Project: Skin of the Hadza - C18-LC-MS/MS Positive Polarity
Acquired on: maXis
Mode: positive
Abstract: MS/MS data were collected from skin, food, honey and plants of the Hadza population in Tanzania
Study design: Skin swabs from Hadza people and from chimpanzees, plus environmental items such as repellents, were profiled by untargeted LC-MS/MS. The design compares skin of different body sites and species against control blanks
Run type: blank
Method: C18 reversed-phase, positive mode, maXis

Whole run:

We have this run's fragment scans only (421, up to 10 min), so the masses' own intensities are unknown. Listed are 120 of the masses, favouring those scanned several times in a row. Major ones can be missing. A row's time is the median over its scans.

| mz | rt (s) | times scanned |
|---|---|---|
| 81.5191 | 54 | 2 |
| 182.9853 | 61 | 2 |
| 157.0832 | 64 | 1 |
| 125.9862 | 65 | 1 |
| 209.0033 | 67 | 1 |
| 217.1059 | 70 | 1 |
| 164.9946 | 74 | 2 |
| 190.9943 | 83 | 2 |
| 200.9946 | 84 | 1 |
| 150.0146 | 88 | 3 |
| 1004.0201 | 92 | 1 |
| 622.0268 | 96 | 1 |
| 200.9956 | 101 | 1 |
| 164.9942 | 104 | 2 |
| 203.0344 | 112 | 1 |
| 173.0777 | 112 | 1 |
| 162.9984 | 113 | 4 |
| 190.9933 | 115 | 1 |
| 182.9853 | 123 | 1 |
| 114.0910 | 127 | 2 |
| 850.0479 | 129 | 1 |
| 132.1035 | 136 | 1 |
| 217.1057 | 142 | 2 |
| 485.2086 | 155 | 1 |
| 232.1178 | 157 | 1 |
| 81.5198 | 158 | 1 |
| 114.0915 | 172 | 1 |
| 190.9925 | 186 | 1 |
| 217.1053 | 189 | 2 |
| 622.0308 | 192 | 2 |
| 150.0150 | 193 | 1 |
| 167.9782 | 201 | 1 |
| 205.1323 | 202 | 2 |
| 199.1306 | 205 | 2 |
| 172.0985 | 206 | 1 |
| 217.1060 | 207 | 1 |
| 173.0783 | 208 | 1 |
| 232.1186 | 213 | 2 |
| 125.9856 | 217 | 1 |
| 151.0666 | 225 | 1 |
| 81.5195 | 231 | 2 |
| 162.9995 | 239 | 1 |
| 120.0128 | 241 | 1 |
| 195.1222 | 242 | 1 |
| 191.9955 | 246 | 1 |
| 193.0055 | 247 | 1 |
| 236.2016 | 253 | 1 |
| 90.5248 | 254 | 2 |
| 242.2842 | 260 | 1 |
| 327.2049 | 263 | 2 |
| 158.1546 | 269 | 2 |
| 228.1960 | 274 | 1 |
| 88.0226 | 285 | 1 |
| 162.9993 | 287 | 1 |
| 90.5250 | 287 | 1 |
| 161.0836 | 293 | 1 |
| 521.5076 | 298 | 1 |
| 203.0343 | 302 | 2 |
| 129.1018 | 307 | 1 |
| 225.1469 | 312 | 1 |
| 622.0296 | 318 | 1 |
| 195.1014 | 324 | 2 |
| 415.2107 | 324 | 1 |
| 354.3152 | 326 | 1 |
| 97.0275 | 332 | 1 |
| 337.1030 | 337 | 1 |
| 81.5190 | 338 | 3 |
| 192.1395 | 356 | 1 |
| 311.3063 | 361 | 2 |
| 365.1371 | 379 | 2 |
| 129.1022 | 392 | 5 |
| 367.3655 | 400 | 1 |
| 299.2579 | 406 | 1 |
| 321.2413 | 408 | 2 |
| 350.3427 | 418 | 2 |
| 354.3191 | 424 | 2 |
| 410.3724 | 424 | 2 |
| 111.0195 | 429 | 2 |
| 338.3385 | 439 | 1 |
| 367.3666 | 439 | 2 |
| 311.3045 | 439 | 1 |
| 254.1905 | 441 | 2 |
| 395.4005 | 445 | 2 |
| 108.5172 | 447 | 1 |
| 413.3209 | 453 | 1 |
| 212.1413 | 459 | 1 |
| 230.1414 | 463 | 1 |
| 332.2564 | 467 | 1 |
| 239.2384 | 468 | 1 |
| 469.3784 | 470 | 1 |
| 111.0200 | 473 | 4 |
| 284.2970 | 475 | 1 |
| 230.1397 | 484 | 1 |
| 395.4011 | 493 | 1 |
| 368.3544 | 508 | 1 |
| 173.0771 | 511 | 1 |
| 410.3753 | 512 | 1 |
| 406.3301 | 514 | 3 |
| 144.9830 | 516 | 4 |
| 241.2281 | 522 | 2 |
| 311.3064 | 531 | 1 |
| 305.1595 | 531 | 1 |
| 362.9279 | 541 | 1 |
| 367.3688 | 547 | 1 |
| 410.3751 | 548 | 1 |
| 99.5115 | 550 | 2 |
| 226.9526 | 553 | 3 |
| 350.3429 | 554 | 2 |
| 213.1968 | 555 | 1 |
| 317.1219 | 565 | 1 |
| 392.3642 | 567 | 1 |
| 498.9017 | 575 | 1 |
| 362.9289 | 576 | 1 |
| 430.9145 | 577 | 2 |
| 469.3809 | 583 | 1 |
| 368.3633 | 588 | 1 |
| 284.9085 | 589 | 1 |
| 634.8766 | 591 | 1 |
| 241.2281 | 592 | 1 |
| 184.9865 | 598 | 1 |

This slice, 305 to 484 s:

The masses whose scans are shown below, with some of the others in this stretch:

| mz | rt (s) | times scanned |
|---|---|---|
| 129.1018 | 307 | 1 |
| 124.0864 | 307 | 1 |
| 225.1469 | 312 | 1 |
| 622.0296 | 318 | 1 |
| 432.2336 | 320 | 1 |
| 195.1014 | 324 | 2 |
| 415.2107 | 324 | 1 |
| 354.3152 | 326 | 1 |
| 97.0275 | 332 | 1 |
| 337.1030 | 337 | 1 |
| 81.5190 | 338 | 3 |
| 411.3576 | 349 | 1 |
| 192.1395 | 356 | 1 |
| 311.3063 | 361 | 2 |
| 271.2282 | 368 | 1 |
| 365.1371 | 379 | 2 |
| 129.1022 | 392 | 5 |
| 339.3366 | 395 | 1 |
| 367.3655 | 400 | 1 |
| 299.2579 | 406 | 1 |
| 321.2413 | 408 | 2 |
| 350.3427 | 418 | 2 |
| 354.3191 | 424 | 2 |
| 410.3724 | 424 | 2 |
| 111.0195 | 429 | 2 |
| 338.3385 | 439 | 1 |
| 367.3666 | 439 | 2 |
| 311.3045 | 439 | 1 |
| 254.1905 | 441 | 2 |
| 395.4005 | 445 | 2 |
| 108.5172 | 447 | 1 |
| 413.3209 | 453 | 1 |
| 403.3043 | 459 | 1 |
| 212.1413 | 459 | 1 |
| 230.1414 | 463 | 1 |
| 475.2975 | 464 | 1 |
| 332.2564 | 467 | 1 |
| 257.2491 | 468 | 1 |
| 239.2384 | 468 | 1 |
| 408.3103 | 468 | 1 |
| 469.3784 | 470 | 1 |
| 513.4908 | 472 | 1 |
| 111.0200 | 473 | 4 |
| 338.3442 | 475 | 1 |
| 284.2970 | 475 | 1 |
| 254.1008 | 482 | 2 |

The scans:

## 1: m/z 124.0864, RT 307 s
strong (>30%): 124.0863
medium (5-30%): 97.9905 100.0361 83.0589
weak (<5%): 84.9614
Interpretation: The ion is C6H10N3+. This scan alone may not settle the call.

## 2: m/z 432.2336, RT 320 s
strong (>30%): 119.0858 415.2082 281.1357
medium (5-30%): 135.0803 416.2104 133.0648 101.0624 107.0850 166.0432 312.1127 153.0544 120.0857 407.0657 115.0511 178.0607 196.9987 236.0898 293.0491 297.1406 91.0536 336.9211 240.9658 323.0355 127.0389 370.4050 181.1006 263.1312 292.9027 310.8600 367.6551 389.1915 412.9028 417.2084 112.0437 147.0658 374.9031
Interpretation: Neutral losses: NH3 to 415.2082. Candidate ion formulas, none certain: C23H34N3O3S+ 0.59. The first would be C23H33N3O3S as [M+H]+. Under C23H34N3O3S+: assigned product ions: 415.2082 C23H31N2O3S+, 389.1915 C21H29N2O3S+, 281.1357 C19H21S+, 178.0607 C8H8N3O2+, 166.0432 C7H8N3S+, 153.0544 C8H9O3+, 135.0803 C9H11O+, 133.0648 C9H9O+, 127.0389 C6H7O3+, 120.0857 C5H14NS+, 119.0858 C9H11+, 115.0511 C4H7N2O2+, 107.0850 C8H11+, 91.0536 C7H7+. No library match.

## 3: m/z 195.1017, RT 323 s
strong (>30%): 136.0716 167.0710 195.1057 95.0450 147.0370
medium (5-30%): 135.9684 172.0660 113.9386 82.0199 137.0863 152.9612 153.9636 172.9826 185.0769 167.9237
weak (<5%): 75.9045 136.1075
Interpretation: The ion is C11H15O3+. This scan alone may not settle the call. Some main peaks are unassigned, so the spectrum may be mixed.

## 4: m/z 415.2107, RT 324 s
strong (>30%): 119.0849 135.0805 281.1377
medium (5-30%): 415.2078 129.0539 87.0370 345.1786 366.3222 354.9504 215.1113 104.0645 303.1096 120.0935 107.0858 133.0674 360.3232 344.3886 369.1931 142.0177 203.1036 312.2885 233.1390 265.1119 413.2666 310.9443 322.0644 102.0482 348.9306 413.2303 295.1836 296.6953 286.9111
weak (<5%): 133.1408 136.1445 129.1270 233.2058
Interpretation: The ion is C22H32NaO6+.
Annotated peaks: 415.2078 = C22H32NaO6+ precursor; 233.1390 = C11H21O5+ loss of C11H11NaO; 203.1036 = C11H16NaO2+; 135.0805 = C9H11O+; 119.0849 = C9H11+; 107.0858 = C8H11+

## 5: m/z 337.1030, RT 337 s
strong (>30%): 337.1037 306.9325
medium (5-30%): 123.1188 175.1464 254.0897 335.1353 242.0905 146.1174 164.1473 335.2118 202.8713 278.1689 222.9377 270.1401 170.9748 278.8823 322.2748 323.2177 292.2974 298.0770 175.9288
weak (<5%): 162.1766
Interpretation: Best ion formula, uncertain: C18H18NaO5+. This ion alone may not settle the call. Some main peaks are unassigned, so the spectrum may be mixed.

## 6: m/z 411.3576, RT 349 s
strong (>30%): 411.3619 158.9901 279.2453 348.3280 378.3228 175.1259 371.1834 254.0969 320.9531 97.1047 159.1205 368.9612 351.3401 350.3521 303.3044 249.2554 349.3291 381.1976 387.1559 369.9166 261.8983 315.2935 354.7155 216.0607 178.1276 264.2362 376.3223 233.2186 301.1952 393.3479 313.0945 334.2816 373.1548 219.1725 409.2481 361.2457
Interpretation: Neutral losses: H2O to 393.3479, H2O + NH3 to 376.3223. Formula: undetermined. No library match.

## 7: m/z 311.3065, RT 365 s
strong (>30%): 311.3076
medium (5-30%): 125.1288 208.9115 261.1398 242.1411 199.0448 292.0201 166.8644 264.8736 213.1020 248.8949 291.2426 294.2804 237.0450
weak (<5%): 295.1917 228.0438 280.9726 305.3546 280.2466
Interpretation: Best ion formula, uncertain: C19H39N2O+. This scan alone may not settle the call.

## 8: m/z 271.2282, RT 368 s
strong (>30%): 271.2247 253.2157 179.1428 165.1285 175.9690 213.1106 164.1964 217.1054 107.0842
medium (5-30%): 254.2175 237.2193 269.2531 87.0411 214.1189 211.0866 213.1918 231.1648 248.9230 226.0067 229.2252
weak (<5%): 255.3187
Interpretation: Candidate ion formulas, none certain: C16H31O3+ 0.19. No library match.

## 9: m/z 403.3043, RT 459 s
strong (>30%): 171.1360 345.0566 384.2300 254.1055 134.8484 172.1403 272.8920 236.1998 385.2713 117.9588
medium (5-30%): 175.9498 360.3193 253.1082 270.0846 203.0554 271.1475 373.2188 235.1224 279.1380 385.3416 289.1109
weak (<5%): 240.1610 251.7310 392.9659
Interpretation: Best ion formula, uncertain: C22H43O6+. This scan alone may not settle the call. Some main peaks are unassigned, so the spectrum may be mixed.

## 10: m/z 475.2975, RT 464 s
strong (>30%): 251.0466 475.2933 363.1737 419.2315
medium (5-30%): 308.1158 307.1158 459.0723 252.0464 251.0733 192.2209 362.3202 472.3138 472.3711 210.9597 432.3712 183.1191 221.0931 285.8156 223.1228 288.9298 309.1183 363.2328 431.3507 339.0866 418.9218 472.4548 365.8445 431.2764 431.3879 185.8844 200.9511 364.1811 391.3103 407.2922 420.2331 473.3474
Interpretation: Best ion formula, uncertain: C28H44O4P+.

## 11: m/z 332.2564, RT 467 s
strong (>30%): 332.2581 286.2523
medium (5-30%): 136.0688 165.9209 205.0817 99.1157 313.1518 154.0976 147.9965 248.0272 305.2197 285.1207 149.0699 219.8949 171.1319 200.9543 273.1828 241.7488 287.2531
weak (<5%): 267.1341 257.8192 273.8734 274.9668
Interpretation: Neutral losses: CH2O2 to 286.2523, C3H9N to 273.1828. Formula: undetermined. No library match.

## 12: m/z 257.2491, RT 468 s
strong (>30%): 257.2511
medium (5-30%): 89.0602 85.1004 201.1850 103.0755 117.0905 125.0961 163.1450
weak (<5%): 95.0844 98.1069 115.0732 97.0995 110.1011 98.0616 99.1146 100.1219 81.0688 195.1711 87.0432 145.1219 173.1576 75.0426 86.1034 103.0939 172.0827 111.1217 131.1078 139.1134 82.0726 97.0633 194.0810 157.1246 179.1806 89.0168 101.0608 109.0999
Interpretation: Neutral losses: C4H8 to 201.1850. Fragments with one fitting formula: 89.0602 C4H9O2+. Possible markers: 89.0602 (polyethylene glycol unit). Formula: undetermined. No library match.

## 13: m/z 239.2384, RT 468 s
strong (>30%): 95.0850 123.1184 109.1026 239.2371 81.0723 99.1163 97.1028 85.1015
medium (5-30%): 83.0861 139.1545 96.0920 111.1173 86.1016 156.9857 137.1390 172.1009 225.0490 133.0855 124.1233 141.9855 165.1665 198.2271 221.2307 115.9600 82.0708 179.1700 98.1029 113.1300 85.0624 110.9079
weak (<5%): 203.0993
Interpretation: C16H31O+; most likely C16H30O as [M+H]+. No structure assigned.
Annotated peaks: 239.2371 = C16H31O+ precursor; 123.1184 = C9H15+ loss of C7H16O; 111.1173 = C8H15+ loss of C8H16O; 109.1026 = C8H13+ loss of C8H18O; 99.1163 = C7H15+ loss of C9H16O; 97.1028 = C7H13+ loss of C9H18O; 95.0850 = C7H11+ loss of C9H20O; 85.1015 = C6H13+ loss of C10H18O; 83.0861 = C6H11+ loss of C10H20O

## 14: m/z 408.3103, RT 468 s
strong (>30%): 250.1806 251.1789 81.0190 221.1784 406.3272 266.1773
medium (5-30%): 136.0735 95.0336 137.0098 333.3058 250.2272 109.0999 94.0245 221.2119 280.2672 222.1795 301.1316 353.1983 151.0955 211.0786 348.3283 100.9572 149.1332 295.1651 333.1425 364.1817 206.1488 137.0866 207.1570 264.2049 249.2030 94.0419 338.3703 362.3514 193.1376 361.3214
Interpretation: Best ion formula, uncertain: C24H42NO4+. This scan alone may not settle the call.

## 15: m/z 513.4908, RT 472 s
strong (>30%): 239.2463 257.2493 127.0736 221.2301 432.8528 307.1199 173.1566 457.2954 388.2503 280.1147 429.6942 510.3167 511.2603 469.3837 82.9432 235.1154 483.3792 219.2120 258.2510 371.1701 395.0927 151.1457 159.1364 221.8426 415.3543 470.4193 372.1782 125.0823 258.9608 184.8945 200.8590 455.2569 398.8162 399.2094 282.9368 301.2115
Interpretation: Best ion formula, uncertain: C32H65O4+. This scan alone may not settle the call. Some main peaks are unassigned, so the spectrum may be mixed.

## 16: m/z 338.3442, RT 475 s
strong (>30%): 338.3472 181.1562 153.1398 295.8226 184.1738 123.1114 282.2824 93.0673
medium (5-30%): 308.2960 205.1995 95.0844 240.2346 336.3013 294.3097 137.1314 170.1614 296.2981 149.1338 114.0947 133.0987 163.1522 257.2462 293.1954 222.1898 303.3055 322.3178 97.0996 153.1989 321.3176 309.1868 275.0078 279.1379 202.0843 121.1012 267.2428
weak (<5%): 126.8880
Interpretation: Neutral losses: NH3 to 321.3176, H2O + NH3 to 303.3055, C3H6 to 296.2981, C4H8 to 282.2824. Formula: undetermined. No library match.

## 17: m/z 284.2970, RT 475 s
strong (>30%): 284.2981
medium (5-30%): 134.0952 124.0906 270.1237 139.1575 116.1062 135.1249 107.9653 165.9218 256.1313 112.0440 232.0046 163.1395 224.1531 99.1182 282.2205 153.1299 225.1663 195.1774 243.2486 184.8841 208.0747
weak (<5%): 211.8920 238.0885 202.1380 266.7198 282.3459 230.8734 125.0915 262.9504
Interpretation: Best ion formula, uncertain: C18H38NO+.

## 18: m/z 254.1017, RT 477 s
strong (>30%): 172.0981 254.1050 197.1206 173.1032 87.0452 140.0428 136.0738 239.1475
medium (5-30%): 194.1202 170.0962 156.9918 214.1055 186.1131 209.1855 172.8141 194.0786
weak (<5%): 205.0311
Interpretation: [M+Na]+ of C10H17NO5; best candidate, uncertain: 2-[acetyl(2-acetyloxyethyl)amino]ethyl acetate, CC(=O)OCCN(CCOC(C)=O)C(C)=O.

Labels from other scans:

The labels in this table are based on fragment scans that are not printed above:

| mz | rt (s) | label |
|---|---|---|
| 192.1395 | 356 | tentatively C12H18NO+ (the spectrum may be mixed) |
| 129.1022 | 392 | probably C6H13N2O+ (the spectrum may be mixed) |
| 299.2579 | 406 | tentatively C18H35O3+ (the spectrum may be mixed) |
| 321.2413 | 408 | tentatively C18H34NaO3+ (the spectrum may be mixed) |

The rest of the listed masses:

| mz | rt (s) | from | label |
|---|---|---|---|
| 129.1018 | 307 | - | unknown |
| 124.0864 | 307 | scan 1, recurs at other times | probably C6H10N3+ (perhaps background, or a peak's tail) |
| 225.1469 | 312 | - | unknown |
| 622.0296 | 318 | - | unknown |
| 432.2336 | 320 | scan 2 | unknown |
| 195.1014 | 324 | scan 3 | probably C11H15O3+ (the spectrum may be mixed) |
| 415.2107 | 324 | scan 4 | C22H32NaO6+ |
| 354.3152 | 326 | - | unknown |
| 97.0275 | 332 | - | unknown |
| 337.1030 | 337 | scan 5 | tentatively C18H18NaO5+ (the spectrum may be mixed) |
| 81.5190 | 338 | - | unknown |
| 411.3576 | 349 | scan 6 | unknown |
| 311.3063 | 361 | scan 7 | tentatively C19H39N2O+ |
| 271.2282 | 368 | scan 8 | unknown |
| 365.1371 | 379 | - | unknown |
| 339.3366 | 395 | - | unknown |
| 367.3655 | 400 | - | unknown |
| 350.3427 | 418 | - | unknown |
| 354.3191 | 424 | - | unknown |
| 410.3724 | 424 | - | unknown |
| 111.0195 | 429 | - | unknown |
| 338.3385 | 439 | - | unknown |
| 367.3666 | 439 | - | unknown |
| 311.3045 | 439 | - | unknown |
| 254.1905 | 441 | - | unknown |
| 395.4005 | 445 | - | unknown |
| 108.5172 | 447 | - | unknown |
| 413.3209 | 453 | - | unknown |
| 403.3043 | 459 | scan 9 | tentatively C22H43O6+ (the spectrum may be mixed) |
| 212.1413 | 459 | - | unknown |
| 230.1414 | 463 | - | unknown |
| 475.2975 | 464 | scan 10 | tentatively C28H44O4P+ |
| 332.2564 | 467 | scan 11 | unknown |
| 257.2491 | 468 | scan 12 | unknown |
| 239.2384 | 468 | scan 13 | probably C16H30O [M+H]+ |
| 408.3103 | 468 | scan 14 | tentatively C24H42NO4+ |
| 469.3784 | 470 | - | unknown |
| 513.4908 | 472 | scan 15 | tentatively C32H65O4+ (the spectrum may be mixed) |
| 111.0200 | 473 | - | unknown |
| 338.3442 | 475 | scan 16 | unknown |
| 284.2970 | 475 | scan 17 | tentatively C18H38NO+ |
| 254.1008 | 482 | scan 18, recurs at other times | tentatively 2-[acetyl(2-acetyloxyethyl)amino]ethyl acetate, C10H17NO5 [M+Na]+, usually a lab contaminant (perhaps background, or a peak's tail) |